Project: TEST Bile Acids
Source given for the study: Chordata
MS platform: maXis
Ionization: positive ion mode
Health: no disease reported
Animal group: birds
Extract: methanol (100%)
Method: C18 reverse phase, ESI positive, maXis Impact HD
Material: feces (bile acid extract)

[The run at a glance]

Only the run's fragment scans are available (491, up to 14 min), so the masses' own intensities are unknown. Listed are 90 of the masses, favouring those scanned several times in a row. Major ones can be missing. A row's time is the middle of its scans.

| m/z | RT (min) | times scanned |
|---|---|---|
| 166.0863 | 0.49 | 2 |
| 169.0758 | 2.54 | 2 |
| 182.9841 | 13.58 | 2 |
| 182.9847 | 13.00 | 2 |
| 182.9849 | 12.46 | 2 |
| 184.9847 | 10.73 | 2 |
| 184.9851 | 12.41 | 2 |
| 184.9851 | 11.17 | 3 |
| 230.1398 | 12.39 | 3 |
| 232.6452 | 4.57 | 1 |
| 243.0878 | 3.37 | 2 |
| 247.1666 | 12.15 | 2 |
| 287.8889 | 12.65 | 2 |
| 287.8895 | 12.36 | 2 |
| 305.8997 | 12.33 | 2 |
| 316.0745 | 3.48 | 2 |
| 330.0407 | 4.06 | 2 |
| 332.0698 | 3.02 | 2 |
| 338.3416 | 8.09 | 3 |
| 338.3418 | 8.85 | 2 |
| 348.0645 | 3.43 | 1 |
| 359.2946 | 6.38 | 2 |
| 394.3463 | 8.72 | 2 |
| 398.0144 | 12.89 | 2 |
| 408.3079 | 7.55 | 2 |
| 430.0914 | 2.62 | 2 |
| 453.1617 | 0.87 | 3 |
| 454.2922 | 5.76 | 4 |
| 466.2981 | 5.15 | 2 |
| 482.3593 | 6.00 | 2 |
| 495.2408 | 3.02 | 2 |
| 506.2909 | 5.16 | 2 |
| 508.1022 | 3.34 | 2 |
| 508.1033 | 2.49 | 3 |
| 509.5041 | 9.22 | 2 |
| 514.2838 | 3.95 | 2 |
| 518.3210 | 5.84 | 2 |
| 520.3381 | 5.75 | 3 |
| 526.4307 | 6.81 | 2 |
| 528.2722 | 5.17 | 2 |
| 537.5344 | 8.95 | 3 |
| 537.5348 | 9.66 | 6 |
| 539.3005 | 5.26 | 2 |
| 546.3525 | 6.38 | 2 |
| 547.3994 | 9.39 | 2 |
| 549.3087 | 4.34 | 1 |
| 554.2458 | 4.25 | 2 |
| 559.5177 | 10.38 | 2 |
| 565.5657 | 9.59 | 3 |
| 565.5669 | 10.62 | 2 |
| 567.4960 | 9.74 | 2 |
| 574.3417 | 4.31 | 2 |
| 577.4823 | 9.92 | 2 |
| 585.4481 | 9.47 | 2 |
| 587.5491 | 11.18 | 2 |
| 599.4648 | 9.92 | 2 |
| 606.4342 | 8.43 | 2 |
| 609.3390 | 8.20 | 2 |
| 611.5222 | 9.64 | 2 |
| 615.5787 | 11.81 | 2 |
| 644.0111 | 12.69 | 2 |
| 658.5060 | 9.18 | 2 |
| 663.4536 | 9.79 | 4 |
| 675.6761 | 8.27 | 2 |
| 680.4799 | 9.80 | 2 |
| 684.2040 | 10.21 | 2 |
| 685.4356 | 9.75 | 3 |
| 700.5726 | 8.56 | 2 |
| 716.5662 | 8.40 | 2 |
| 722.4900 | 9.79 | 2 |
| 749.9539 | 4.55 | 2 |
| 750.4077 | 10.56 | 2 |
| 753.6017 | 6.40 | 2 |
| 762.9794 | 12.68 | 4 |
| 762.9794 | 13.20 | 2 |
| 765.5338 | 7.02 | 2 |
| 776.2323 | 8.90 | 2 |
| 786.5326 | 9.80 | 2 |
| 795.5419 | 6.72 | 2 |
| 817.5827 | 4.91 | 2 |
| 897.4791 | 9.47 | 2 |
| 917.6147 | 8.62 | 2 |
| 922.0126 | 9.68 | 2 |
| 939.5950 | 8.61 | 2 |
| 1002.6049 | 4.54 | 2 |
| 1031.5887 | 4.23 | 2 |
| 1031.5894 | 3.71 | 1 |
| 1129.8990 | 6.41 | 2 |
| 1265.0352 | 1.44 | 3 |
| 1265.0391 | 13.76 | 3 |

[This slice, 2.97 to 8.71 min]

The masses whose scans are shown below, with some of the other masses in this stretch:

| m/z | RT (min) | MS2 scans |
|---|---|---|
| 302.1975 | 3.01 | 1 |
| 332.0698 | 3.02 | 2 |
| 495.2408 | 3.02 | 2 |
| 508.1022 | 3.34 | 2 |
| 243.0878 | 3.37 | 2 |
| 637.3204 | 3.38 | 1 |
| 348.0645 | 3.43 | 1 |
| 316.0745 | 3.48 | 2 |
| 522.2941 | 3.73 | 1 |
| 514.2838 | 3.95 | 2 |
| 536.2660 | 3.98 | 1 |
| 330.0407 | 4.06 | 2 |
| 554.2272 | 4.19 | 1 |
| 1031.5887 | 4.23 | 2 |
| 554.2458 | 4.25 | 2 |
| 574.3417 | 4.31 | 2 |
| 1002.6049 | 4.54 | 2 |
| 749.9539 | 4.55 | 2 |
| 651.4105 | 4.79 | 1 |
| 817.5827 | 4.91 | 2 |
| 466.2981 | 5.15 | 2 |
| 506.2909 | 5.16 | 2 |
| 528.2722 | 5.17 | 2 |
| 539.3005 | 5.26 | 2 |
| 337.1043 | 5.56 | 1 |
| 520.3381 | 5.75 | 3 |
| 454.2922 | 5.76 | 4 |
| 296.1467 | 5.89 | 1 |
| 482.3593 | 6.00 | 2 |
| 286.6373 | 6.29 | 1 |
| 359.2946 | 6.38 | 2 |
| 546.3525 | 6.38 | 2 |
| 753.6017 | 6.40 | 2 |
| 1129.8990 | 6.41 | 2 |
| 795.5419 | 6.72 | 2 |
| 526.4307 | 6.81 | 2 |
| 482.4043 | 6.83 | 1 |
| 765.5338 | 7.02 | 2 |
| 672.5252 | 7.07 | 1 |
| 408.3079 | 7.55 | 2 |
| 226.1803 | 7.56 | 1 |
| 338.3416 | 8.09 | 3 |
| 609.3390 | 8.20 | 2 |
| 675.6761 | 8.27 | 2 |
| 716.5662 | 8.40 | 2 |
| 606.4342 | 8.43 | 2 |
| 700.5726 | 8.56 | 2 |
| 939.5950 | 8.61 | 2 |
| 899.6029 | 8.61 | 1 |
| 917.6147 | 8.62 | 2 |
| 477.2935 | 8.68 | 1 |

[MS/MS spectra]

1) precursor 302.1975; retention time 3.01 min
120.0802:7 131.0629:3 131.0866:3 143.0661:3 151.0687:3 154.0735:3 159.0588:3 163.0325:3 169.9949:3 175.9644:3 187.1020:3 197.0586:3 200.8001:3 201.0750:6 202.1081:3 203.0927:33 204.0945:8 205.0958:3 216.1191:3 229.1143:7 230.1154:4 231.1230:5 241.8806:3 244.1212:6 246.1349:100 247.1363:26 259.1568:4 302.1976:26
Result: Neutral losses: C4H8 to 246.1349. Best ion formula, uncertain: C16H24N5O+. Confidence 0.66.

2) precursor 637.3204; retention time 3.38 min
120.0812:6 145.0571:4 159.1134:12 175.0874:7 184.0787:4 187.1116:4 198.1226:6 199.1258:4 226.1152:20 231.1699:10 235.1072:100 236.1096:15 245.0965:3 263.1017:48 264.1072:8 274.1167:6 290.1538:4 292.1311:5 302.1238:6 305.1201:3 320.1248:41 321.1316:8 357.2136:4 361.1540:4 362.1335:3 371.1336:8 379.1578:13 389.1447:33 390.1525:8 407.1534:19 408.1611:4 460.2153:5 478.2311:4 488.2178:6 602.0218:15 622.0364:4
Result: By mass alone: 159.1134 C7H15N2O2+, 120.0812 C8H10N+.

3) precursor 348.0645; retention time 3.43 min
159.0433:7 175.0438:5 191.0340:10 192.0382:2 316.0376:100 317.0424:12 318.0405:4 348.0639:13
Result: Neutral losses: CH4O to 316.0376. Tentatively COC(=O)Nc1nc2ccc(S(=O)(=O)c3ccc(O)cc3)cc2[nH]1 (C15H13N3O5S, [M+H]+). Confidence 0.64.
Ranked candidates for C15H13N3O5S [M+H]+: COC(=O)Nc1nc2ccc(S(=O)(=O)c3ccc(O)cc3)cc2[nH]1 64%; something else 36%

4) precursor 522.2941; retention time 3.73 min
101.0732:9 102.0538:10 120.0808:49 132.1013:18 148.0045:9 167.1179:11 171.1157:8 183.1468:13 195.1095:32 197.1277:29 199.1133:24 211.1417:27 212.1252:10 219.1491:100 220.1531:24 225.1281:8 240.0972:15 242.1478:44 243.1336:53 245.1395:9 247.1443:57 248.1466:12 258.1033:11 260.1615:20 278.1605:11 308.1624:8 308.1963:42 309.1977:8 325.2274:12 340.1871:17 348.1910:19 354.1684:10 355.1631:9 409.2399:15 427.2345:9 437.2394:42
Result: By mass alone: 167.1179 C9H15N2O+, 120.0808 C8H10N+. Often a marker: 120.0808 (phenylalanine immonium); isomers are possible.

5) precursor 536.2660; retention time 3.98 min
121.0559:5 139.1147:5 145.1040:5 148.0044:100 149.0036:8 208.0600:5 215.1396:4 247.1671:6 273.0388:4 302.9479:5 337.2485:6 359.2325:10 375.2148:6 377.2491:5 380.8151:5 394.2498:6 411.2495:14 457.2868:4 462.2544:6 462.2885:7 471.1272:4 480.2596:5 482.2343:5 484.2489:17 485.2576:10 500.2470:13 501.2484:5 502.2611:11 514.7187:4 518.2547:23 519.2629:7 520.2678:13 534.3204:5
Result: Neutral losses: H2O to 518.2547. Likely formula C26H43NO7S ([M+Na]+, ion C26H43NNaO7S+). Confidence 0.87.

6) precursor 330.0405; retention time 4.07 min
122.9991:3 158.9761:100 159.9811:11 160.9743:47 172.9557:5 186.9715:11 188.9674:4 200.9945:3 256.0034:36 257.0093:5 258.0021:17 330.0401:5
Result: Tentatively OCC1COC(Cn2cncn2)(c2ccc(Cl)cc2Cl)O1 (C13H13Cl2N3O3, [M+H]+). Confidence 0.70. Class: Benzene and substituted derivatives.
Ranked candidates for C13H13Cl2N3O3 [M+H]+: OCC1COC(Cn2cncn2)(c2ccc(Cl)cc2Cl)O1 70%; CCOC(=O)C(O)(Cn1cncn1)c1ccc(Cl)cc1Cl (in silico) 3%; something else 27%

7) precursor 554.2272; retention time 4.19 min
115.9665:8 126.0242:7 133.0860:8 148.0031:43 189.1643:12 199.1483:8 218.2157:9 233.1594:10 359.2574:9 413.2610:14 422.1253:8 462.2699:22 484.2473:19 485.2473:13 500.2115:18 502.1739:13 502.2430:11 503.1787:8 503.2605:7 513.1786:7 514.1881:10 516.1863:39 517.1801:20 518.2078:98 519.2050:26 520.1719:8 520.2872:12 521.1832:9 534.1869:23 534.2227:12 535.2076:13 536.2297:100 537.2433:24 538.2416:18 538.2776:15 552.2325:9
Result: Neutral losses: HF to 534.2227, 2 H2O to 518.2078. By mass alone: 133.0860 C6H13O3+.

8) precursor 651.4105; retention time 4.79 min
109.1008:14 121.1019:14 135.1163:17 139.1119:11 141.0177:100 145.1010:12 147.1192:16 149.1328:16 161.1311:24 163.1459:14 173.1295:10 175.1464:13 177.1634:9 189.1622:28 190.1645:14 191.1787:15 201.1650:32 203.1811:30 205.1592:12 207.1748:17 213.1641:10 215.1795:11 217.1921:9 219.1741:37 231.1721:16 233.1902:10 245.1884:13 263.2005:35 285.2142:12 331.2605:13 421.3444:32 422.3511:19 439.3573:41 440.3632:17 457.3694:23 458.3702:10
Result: Best ion formula, uncertain: C36H59O10+. Confidence 0.50.

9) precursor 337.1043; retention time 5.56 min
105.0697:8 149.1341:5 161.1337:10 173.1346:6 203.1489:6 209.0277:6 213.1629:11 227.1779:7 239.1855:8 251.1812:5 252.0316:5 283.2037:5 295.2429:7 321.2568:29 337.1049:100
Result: Ion formula C18H18NaO5+; adduct and structure open. Another ion of the same compound would help confirm this.

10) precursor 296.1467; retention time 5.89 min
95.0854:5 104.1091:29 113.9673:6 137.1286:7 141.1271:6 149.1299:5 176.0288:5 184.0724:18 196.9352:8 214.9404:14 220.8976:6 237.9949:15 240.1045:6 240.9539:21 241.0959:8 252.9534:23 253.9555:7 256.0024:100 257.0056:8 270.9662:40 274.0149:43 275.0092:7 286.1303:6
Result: By mass alone: 141.1271 C9H17O+, 95.0854 C7H11+.

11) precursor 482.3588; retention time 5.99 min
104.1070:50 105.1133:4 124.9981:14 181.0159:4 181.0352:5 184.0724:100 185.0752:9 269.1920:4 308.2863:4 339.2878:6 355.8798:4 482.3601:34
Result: Probably LPC O-16:0, C24H52NO6P, as [M+H]+. Confidence 0.87.

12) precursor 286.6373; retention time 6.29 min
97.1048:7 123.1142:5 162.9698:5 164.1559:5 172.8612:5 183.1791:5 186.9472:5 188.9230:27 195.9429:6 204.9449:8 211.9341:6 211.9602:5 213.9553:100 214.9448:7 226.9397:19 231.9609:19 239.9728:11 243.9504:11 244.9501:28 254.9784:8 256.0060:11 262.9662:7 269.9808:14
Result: Likely inorganic or metal-containing ion. Confidence 0.65.

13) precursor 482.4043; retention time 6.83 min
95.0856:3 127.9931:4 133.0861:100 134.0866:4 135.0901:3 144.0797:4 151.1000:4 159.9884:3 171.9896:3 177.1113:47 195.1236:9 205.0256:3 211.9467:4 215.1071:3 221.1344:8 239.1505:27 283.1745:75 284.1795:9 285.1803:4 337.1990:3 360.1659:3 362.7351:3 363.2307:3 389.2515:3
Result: Likely formula C25H52O7 ([M+NH4]+, ion C25H56NO7+). Confidence 0.89. Class: Organooxygen compounds.
Ranked candidates for C25H52O7 [M+NH4]+: CCCCCCCCCCCCCOCCOCCOCCOCCOCCOCCO 24%; CCCCCCCCCCCC(C)OCCOCCOCCOCCOCCOCCO (in silico) 8%; something else 68%

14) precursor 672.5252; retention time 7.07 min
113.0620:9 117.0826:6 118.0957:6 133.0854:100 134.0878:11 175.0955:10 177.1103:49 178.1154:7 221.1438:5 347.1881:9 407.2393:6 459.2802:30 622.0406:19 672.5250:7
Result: Best ion formula, uncertain: C34H74NO11+. The call may need more than this one scan. Confidence 0.75.
Ranked candidates for C34H70O11 [M+NH4]+: CCCCCCCCCCCCCCOCCOCCOCCOCCOCCOCCOCCOCCOCCOCCO 31%; something else 69%

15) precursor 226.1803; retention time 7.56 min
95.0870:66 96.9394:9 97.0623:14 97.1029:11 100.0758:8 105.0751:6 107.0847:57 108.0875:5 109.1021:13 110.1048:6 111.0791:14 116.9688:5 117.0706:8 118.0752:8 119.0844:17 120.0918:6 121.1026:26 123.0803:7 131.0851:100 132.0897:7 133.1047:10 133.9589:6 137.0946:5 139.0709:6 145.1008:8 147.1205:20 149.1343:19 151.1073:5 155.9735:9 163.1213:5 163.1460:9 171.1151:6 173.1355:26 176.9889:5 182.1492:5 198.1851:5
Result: Best ion formula, uncertain: C13H24NO2+. The call may need more than this one scan.

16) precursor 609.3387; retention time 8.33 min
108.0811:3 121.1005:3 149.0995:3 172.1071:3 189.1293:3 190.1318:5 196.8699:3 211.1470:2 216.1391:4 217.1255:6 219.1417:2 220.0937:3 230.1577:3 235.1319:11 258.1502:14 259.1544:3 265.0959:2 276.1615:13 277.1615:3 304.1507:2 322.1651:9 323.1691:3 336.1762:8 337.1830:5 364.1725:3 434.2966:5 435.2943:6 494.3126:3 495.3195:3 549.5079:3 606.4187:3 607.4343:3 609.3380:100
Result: By mass alone: 121.1005 C9H13+, 108.0811 C7H10N+.

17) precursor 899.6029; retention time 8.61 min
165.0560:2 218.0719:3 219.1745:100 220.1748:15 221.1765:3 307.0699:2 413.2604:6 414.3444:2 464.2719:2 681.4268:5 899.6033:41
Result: Best ion formula, uncertain: C56H83O9+. Another ion of the same compound would help confirm this. Confidence 0.69.

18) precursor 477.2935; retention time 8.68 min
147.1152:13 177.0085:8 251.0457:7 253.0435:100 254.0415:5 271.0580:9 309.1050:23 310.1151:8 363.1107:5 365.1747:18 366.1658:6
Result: Candidate ion formulas, none certain: C24H42N2NaO6+ 0.13.

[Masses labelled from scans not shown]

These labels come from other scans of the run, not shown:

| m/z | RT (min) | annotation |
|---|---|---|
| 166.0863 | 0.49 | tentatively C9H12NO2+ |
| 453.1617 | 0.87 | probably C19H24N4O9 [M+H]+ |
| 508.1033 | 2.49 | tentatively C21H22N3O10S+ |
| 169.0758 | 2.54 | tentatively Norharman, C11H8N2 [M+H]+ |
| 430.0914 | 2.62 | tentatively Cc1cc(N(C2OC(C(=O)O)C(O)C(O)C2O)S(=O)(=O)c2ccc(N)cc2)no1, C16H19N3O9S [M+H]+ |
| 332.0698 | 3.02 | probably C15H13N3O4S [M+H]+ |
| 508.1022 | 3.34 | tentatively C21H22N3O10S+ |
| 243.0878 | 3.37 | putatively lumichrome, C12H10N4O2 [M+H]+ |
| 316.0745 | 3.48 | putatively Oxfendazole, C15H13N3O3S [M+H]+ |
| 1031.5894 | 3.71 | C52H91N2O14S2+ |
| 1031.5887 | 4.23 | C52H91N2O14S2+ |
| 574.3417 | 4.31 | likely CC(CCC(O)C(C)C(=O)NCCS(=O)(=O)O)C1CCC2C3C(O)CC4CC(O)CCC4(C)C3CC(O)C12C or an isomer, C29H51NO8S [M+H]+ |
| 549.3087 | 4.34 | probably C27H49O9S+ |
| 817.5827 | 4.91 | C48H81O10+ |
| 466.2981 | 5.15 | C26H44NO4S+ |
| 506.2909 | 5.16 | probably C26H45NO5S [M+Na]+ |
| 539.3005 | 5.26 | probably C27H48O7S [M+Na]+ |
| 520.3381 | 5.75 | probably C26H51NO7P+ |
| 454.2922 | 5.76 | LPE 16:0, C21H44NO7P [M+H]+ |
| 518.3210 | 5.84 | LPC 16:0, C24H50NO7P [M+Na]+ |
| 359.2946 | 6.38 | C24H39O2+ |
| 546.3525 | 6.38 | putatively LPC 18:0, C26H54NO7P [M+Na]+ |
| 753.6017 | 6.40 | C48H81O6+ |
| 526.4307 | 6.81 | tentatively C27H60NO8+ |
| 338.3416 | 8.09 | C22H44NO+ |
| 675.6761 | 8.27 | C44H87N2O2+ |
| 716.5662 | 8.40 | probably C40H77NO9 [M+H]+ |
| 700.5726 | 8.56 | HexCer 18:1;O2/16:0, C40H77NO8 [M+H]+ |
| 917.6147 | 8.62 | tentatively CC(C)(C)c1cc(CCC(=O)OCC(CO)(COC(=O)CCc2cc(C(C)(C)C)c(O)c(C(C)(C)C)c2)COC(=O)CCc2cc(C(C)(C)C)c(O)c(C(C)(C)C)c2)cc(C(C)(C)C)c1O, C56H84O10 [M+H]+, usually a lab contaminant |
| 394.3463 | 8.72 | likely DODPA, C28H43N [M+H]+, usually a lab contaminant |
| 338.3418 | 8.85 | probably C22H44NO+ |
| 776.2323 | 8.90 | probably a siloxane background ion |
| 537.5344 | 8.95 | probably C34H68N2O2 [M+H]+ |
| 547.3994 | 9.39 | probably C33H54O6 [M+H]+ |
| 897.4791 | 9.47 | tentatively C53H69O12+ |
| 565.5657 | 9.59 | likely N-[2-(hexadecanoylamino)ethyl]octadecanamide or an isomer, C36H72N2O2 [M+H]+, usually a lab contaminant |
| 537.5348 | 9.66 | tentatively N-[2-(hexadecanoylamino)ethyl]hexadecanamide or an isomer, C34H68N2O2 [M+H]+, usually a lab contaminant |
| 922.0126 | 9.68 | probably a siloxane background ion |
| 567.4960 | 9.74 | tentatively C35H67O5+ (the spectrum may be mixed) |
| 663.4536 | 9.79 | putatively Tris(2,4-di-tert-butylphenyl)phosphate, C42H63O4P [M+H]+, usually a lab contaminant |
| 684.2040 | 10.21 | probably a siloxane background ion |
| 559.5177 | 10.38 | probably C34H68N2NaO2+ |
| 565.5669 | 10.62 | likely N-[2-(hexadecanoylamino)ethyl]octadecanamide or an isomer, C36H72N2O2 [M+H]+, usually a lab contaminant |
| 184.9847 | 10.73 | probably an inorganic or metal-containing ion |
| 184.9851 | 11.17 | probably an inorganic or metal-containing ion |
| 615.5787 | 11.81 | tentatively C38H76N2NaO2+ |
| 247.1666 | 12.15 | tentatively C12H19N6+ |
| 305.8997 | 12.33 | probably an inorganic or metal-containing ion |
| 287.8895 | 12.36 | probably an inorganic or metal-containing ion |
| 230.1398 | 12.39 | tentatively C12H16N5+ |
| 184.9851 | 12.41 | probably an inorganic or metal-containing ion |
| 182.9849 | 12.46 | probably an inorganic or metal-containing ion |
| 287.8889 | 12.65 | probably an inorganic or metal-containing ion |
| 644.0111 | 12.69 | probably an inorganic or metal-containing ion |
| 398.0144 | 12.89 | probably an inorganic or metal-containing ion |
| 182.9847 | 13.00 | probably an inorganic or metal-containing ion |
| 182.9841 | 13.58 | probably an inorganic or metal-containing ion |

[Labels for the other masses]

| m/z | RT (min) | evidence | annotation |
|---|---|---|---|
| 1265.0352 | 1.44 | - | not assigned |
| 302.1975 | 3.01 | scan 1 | tentatively C16H24N5O+ |
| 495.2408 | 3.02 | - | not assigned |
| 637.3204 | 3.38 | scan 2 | not assigned |
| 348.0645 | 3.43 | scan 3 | tentatively COC(=O)Nc1nc2ccc(S(=O)(=O)c3ccc(O)cc3)cc2[nH]1, C15H13N3O5S [M+H]+ |
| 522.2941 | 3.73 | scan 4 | not assigned |
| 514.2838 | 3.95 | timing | probably [M+H]+ of the molecule that gives 536.2660 (C26H43NO7S) |
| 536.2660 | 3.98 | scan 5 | probably C26H43NO7S [M+Na]+ |
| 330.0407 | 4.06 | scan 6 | tentatively OCC1COC(Cn2cncn2)(c2ccc(Cl)cc2Cl)O1, C13H13Cl2N3O3 [M+H]+ |
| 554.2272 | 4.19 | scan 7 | not assigned |
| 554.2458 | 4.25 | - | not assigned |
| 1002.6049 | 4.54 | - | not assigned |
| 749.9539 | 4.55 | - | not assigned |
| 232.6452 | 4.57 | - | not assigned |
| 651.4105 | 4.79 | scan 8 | tentatively C36H59O10+ |
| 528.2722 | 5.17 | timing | probably [M+2Na-H]+ of the molecule that gives 506.2909 (C26H45NO5S) |
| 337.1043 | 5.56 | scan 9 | probably C18H18NaO5+ |
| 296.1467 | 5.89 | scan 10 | not assigned |
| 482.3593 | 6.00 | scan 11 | likely LPC O-16:0, C24H52NO6P [M+H]+ |
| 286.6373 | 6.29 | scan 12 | probably an inorganic or metal-containing ion |
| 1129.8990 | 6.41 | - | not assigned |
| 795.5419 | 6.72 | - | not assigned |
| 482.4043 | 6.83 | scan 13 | probably C25H52O7 [M+NH4]+ |
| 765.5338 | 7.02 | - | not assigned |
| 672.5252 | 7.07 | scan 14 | tentatively C34H74NO11+ |
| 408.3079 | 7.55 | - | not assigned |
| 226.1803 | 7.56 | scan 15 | tentatively C13H24NO2+ |
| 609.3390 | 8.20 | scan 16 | not assigned |
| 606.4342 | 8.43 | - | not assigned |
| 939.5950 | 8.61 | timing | probably [M+Na]+ of the molecule that gives 917.6147 (C56H84O10), usually a lab contaminant |
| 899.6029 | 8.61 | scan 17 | tentatively C56H83O9+ |
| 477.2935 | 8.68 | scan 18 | not assigned |
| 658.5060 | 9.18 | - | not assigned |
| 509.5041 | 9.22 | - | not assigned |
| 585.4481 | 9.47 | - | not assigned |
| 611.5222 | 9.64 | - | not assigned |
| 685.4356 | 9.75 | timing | probably [M+Na]+ of the molecule that gives 663.4536 (putatively Tris(2,4-di-tert-butylphenyl)phosphate), usually a lab contaminant |
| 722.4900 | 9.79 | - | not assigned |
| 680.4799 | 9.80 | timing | probably [M+NH4]+ of the molecule that gives 663.4536 (putatively Tris(2,4-di-tert-butylphenyl)phosphate), usually a lab contaminant |
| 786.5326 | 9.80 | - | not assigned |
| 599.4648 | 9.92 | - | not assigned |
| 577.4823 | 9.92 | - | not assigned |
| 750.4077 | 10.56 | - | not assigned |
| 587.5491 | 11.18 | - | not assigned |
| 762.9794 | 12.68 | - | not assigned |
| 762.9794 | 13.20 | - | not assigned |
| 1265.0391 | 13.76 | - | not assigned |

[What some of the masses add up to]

- At 3.98 min, 2 masses probably come from one molecule, C26H43NO7S: 536.2660 [M+Na]+ and 514.2838 [M+H]+.
- At 5.16 min, 2 masses probably come from one molecule, C26H45NO5S: 506.2909 [M+Na]+ and 528.2722 [M+2Na-H]+.
- At 8.62 min, 2 masses probably come from one molecule, tentatively CC(C)(C)c1cc(CCC(=O)OCC(CO)(COC(=O)CCc2cc(C(C)(C)C)c(O)c(C(C)(C)C)c2)COC(=O)CCc2cc(C(C)(C)C)c(O)c(C(C)(C)C)c2)cc(C(C)(C)C)c1O (C56H84O10), usually a lab contaminant: 917.6147 [M+H]+ and 939.5950 [M+Na]+.
- At 9.79 min, 3 masses probably come from one molecule, putatively Tris(2,4-di-tert-butylphenyl)phosphate (C42H63O4P), usually a lab contaminant: 663.4536 [M+H]+, 685.4356 [M+Na]+ and 680.4799 [M+NH4]+.